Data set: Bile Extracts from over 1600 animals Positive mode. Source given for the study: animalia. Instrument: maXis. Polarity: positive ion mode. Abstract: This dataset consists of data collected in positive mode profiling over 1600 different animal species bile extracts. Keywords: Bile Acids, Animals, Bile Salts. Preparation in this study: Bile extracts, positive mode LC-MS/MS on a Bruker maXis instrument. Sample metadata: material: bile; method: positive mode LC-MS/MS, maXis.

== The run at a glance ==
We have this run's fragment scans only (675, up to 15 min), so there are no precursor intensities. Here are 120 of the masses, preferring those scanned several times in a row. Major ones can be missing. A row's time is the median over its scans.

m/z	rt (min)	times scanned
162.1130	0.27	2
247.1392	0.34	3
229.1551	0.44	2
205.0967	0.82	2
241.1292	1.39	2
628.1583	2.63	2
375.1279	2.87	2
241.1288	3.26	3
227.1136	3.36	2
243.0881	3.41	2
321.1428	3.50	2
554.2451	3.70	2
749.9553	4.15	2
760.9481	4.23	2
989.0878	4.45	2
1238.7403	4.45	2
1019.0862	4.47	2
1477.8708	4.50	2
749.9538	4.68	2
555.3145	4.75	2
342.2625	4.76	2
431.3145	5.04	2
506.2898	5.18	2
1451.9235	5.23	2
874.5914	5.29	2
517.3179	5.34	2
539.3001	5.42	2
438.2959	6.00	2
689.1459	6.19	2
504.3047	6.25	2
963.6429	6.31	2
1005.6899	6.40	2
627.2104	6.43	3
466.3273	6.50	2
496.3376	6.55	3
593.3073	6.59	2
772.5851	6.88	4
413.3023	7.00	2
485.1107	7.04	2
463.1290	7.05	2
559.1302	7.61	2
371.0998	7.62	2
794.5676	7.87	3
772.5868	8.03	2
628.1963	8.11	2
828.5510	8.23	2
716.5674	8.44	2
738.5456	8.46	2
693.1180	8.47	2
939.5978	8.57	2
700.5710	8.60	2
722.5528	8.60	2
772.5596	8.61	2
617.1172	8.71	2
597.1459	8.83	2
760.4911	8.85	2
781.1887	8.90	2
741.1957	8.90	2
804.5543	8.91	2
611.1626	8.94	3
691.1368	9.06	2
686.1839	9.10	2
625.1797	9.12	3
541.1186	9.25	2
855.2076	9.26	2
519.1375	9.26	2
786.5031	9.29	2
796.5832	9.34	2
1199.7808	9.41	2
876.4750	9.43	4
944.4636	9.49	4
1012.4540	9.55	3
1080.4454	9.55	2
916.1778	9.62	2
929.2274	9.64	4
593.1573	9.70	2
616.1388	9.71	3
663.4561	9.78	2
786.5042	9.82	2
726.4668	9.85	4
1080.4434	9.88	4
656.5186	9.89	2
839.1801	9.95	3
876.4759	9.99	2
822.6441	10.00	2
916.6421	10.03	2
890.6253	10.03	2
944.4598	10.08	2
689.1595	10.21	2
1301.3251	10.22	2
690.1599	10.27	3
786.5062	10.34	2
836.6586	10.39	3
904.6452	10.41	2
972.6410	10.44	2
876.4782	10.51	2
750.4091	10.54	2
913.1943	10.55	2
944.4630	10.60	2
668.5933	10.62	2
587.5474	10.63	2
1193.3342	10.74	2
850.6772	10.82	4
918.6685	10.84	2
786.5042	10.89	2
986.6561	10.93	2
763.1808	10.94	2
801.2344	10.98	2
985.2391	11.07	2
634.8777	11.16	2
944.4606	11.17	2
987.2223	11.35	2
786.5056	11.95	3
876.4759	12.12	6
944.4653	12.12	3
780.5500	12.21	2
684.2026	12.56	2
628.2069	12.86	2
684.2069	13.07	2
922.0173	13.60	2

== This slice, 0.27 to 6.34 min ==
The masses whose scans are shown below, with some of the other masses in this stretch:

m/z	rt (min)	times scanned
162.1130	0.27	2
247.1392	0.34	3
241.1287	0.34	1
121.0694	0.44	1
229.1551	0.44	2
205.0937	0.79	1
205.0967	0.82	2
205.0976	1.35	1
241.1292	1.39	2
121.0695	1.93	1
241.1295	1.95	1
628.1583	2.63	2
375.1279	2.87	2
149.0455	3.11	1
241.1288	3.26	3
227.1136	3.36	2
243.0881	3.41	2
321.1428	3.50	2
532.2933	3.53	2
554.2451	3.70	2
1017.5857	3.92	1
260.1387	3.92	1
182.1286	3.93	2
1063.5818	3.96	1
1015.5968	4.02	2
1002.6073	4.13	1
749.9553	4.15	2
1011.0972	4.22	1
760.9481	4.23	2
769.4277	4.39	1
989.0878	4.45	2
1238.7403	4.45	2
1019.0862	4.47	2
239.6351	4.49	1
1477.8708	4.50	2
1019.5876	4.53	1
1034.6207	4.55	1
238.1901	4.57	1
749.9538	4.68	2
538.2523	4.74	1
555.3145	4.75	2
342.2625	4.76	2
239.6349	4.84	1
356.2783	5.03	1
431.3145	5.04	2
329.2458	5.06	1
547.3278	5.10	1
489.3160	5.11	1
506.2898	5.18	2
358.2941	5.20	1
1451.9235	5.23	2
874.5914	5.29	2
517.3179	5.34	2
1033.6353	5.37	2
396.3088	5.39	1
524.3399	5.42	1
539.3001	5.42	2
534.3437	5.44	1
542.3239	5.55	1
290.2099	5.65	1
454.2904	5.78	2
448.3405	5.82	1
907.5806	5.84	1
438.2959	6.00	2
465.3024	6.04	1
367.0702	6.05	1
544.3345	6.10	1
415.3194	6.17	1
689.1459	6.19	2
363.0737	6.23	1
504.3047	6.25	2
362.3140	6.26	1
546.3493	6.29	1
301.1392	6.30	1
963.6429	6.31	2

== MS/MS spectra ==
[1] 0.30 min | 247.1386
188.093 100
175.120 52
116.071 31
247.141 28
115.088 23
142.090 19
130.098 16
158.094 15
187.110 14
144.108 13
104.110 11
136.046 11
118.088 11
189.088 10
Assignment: Likely formula C9H18N4O4 ([M+H]+, ion C9H19N4O4+).
Chance of each structure for C9H18N4O4 [M+H]+:
  Octopine, CC(NC(CCCNC(=N)N)C(=O)O)C(=O)O, p=22%
  5-carbamimidamido-2-(2-carboxyethylamino)pentanoic acid, N=C(N)NCCCC(NCCC(=O)O)C(=O)O, p=10%
  NC(N)=NCCCC(NC(=O)CCO)C(=O)O (in silico), p=3%
  something else, p=65%
Peaks:
  247.141: precursor
  189.088: C7H13N2O4+
  188.093: C8H14NO4+
  130.098: C5H12N3O+
  116.071: C5H10NO2+
  115.088: C5H11N2O+

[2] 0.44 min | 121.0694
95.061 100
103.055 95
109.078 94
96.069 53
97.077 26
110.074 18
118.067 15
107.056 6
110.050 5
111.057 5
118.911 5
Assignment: Unknown.

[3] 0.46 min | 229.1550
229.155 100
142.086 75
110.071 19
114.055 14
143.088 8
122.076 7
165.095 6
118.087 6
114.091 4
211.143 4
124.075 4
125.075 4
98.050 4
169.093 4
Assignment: Likely Tmap, CC(C(=O)N1CCCC1C(=O)[O-])[N+](C)(C)C (C11H21N2O3, [M]+).
Chance of each structure for C11H20N2O3 [M]+:
  Tmap, CC(C(=O)N1CCCC1C(=O)[O-])[N+](C)(C)C, p=74%
  something else, p=26%
Peaks:
  229.155: precursor
  211.143: C11H19N2O2+
  142.086: C7H12NO2+
  124.075: C7H10NO+
  118.087: C5H12NO2+
  114.091: C6H12NO+
  114.055: C5H8NO2+

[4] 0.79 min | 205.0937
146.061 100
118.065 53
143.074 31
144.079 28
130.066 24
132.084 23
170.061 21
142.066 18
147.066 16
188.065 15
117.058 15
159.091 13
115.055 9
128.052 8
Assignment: By mass alone: 130.066 C9H8N+. Possible markers: 130.066 (indole methylene).

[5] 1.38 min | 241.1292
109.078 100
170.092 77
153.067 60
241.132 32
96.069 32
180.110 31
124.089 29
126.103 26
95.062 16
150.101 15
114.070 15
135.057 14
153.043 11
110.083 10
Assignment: The ion is C10H17N4O3+. Likely class: Peptidomimetics.
Peaks:
  241.132: precursor
  170.092: C7H12N3O2+
  153.067: C7H9N2O2+
  135.057: C7H7N2O+
  126.103: C6H12N3+

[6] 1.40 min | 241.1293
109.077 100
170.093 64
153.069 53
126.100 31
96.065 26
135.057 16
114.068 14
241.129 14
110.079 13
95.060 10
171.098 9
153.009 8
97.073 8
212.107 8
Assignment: Best ion formula, uncertain: C10H17N4O3+. This scan alone may not settle the call.
Peaks:
  241.129: precursor
  170.093: C7H12N3O2+
  109.077: C6H9N2+
  95.060: C5H7N2+

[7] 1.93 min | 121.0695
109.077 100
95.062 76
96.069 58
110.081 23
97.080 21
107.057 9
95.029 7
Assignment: Unknown.

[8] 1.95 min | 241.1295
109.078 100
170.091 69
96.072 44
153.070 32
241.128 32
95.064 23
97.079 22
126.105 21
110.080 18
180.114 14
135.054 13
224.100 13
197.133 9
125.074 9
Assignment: The ion is C10H17N4O3+. This scan alone may not settle the call. Much of the strong signal is not assigned to this ion.

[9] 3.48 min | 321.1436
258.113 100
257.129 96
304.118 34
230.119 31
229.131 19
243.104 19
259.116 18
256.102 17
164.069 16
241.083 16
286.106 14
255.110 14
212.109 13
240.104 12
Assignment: Likely formula C16H20N2O5 ([M+H]+, ion C16H21N2O5+).
Peaks:
  304.118: C16H18NO5+
  286.106: C16H16NO4+
  258.113: C15H16NO3+
  257.129: C15H17N2O2+
  241.083: C10H13N2O5+
  240.104: C15H14NO2+
  230.119: C14H16NO2+
  212.109: C14H14NO+

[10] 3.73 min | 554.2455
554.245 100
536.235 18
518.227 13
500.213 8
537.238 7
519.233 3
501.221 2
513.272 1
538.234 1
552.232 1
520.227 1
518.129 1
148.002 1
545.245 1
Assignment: Neutral losses: H2O to 536.235, 2 H2O to 518.227, 3 H2O to 500.213. Candidate ion formulas, none certain: C34H37NO4P+ 0.74; C23H40NO14+ 0.26. Assuming C34H37NO4P+: peaks explained: 536.235 C34H35NO3P+, 501.221 C31H34O4P+.

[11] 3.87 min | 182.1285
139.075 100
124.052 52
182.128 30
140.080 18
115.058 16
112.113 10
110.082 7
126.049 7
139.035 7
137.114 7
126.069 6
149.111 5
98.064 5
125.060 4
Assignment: Best ion formula, uncertain: C9H16N3O+. This spectrum alone may not be enough to confirm it.
Peaks:
  182.128: precursor
  124.052: C5H6N3O+
  112.113: C7H14N+

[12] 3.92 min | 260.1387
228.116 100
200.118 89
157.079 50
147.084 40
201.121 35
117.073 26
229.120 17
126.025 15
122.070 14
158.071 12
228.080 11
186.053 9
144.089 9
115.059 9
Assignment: Neutral losses: C2H4O2 to 200.118.

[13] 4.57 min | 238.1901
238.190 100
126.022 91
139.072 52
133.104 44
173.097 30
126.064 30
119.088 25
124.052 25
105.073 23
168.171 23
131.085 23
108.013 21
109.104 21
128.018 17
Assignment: Not annotated.

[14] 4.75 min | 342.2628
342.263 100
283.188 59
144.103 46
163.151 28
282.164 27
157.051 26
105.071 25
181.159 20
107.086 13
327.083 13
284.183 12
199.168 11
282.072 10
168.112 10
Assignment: Best ion formula, uncertain: C19H36NO4+.

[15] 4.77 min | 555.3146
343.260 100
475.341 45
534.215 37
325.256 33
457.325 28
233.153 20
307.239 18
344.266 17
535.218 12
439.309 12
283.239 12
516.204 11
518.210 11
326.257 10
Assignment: The ion is C29H47O10+.

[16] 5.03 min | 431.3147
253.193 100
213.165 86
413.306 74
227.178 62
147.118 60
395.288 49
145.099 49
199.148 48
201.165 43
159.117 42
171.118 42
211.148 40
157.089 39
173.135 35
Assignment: [M+H-2H2O]+ of C27H46O6; a weak lead is CC(CCCC(CO)C(=O)O)C1CCC2C3C(O)CC4CC(O)CCC4(C)C3CC(O)C12C or something close to it. Likely class: Steroids and steroid derivatives. This scan alone may not settle the call.
Peaks:
  413.306: C27H41O3+
  253.193: C19H25+
  227.178: C17H23+
  213.165: C16H21+
  211.148: C16H19+
  201.165: C15H21+
  199.148: C15H19+
  171.118: C13H15+
  159.117: C12H15+
  147.118: C11H15+

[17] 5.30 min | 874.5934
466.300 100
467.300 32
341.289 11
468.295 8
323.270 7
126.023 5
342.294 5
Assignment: Likely formula C50H83NO9S ([M+H]+, ion C50H84NO9S+). Likely class: Steroids and steroid derivatives.
Peaks:
  341.289: C21H41OS+
  126.023: C2H8NO3S+

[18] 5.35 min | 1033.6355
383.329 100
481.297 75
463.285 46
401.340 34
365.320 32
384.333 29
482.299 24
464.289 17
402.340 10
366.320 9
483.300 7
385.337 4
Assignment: Best ion formula, uncertain: C54H97O14S2+.
Peaks:
  401.340: C27H45O2+
  383.329: C27H43O+
  365.320: C27H41+

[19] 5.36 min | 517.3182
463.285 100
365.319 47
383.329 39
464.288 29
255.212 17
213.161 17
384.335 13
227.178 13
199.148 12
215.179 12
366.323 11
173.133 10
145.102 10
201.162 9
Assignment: Likely formula C27H48O7S ([M+H]+, ion C27H49O7S+). Much of the strong signal is not assigned to this ion.

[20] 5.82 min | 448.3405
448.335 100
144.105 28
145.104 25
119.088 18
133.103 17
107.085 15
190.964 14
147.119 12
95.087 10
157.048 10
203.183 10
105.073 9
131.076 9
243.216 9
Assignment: No annotation.

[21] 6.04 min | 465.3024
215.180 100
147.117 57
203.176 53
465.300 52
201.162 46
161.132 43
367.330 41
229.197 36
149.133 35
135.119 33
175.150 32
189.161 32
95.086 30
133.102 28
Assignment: Likely formula C27H48O6S ([M+H-2H2O]+, ion C27H45O4S+). Likely class: Steroids and steroid derivatives.
Chance of each structure:
  CC(CCCC(C)C1CCC2C3C(O)CC4CC(O)CCC4(C)C3CCC12C)COS(=O)(=O)O as [M+H-2H2O]+ (in silico), p=10%
  CC(C)=CCCC(C)C1CCC2C3CC=C4CC(OS(=O)(=O)O)CCC4(C)C3CCC12C as [M+H]+, p=7%
  CC(C)C(CCC(C)C1CCC2C3C(O)CC4CC(O)CCC4(C)C3CCC12C)OS(=O)(=O)O as [M+H-2H2O]+, p=5%
  something else, p=78%
Peaks:
  465.300: precursor
  215.180: C16H23+
  175.150: C10H23S+
  161.132: C12H17+
  149.133: C11H17+
  147.117: C11H15+
  133.102: C10H13+
  95.086: C7H11+

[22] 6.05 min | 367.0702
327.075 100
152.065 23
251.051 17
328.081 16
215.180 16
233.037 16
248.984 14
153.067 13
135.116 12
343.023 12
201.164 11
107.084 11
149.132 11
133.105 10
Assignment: Not annotated.

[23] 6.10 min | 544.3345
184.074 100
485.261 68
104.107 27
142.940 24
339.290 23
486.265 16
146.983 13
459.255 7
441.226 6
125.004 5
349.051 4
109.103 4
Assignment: Best ion formula, uncertain: C26H52NNaO7P+. This scan alone may not settle the call.
Peaks:
  485.261: C23H43NaO7P+
  104.107: C5H14NO+

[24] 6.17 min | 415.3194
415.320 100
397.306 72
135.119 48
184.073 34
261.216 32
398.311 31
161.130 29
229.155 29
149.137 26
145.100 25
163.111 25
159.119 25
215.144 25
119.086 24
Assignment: By mass alone: 119.086 C9H11+.

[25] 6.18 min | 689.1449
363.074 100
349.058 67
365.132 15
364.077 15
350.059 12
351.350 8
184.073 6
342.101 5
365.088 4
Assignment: Candidate ion formulas, none certain: C33H30NaO15+ 0.17.

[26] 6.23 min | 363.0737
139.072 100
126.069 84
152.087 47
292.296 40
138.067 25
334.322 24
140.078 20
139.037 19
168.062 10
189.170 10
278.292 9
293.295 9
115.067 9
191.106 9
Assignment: The ion is C19H17NaO4P+. This ion alone may not settle the call.

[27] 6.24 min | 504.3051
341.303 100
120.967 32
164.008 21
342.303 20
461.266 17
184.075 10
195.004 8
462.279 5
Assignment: Likely the lipid LPE 18:0 (C23H48NO7P, [M+Na]+).
Peaks:
  461.266: C21H43NaO7P+
  342.303: C20H40NO3+
  341.303: C21H41O3+
  195.004: C3H9NaO6P+
  164.008: C2H8NNaO4P+
  120.967: C2H2O4P+

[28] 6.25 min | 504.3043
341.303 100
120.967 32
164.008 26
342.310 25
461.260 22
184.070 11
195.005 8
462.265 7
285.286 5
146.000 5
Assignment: Likely the lipid LPE 18:0 (C23H48NO7P, [M+Na]+).
Peaks:
  461.260: C21H43NaO7P+
  341.303: C21H41O3+
  164.008: C2H8NNaO4P+
  146.000: C4H5NO3P+
  120.967: C2H2O4P+

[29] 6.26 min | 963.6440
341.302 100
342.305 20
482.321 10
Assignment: Elutes with scan 27, and the two masses fit one molecule, C23H48NO7P, as [M+Na]+ there and [2M+H]+ here. The ion is then C46H97N2O14P2+.

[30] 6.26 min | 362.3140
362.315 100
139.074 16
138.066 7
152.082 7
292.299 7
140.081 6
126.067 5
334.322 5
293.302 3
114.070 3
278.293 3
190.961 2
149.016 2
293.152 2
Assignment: Best ion formula, uncertain: C20H41N3NaO+. This ion alone may not settle the call.

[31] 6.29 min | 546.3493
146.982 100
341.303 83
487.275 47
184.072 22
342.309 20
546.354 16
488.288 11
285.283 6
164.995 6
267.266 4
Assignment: Likely the lipid LPC 18:0 (C26H54NO7P, [M+Na]+).
Peaks:
  546.354: precursor
  341.303: C21H41O3+
  146.982: C2H5NaO4P+

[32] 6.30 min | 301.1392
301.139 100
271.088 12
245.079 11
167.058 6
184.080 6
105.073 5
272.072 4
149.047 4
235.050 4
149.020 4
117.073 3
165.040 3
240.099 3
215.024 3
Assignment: Best ion formula, uncertain: C16H22NaO4+. This scan alone may not settle the call.

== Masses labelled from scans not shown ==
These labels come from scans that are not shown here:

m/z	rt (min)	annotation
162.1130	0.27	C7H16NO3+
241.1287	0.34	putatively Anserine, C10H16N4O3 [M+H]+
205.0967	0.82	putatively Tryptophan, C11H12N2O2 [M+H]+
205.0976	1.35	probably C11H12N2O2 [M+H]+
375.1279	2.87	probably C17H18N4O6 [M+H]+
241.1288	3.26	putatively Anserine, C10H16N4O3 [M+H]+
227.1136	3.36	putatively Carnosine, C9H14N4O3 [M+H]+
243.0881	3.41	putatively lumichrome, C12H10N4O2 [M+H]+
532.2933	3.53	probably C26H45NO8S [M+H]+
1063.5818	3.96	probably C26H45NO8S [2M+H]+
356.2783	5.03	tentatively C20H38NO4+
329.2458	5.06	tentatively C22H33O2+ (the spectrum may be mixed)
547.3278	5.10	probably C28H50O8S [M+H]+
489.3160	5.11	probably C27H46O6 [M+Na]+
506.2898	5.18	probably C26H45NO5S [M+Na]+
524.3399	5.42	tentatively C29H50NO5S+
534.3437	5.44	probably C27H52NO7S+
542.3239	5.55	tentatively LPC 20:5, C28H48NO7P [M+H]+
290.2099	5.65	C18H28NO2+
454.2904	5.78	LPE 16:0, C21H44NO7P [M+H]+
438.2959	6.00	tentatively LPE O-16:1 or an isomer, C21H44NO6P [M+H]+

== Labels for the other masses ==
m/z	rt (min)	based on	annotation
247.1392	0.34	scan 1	probably C9H18N4O4 [M+H]+
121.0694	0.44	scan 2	unassigned
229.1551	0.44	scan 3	likely Tmap, C11H21N2O3 [M]+
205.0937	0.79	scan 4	unassigned
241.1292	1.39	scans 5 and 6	C10H17N4O3+
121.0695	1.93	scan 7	unassigned
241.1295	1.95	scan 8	probably C10H17N4O3+ (the spectrum may be mixed)
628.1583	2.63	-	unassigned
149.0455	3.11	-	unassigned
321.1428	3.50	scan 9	probably C16H20N2O5 [M+H]+
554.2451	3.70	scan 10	unassigned
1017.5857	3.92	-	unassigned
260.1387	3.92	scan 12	unassigned
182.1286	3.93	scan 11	tentatively C9H16N3O+
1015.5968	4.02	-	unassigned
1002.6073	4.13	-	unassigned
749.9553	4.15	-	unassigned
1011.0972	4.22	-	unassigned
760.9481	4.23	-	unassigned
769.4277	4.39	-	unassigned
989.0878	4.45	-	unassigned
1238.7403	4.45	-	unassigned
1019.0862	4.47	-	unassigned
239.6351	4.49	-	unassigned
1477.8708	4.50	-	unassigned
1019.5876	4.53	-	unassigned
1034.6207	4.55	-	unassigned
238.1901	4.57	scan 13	unassigned
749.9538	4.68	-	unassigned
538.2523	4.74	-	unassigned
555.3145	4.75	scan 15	probably C29H47O10+
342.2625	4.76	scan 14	tentatively C19H36NO4+
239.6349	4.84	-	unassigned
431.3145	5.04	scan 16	tentatively CC(CCCC(CO)C(=O)O)C1CCC2C3C(O)CC4CC(O)CCC4(C)C3CC(O)C12C or an isomer, C27H46O6 [M+H-2H2O]+
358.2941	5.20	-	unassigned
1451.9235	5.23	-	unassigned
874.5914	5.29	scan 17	probably C50H83NO9S [M+H]+
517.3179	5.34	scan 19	probably C27H48O7S [M+H]+ (the spectrum may be mixed)
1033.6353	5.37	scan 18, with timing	probably [2M+H]+ of the molecule that gives 517.3179 (C27H48O7S)
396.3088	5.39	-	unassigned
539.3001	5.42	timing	probably [M+Na]+ of the molecule that gives 517.3179 (C27H48O7S)
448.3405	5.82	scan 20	unassigned
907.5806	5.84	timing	probably [2M+H]+ of the molecule that gives 454.2904 (LPE 16:0)
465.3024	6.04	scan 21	probably C27H48O6S [M+H-2H2O]+
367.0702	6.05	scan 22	unassigned
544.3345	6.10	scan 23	tentatively C26H52NNaO7P+
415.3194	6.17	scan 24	unassigned
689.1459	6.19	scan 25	unassigned
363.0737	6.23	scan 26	probably C19H17NaO4P+
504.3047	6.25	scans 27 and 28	likely LPE 18:0, C23H48NO7P [M+Na]+
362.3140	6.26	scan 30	tentatively C20H41N3NaO+
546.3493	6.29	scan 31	likely LPC 18:0, C26H54NO7P [M+Na]+
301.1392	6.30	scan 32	tentatively C16H22NaO4+
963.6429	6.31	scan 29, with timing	probably [2M+H]+ of the molecule that gives 504.3047 (likely LPE 18:0)

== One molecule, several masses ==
- At 5.34 min, 3 masses probably come from one molecule, C27H48O7S: 517.3179 [M+H]+, 539.3001 [M+Na]+ and 1033.6353 [2M+H]+.
- At 5.78 min, 2 masses probably come from one molecule, LPE 16:0 (C21H44NO7P): 454.2904 [M+H]+ and 907.5806 [2M+H]+.
- At 6.25 min, 2 masses probably come from one molecule, likely LPE 18:0 (C23H48NO7P): 504.3047 [M+Na]+ and 963.6429 [2M+H]+.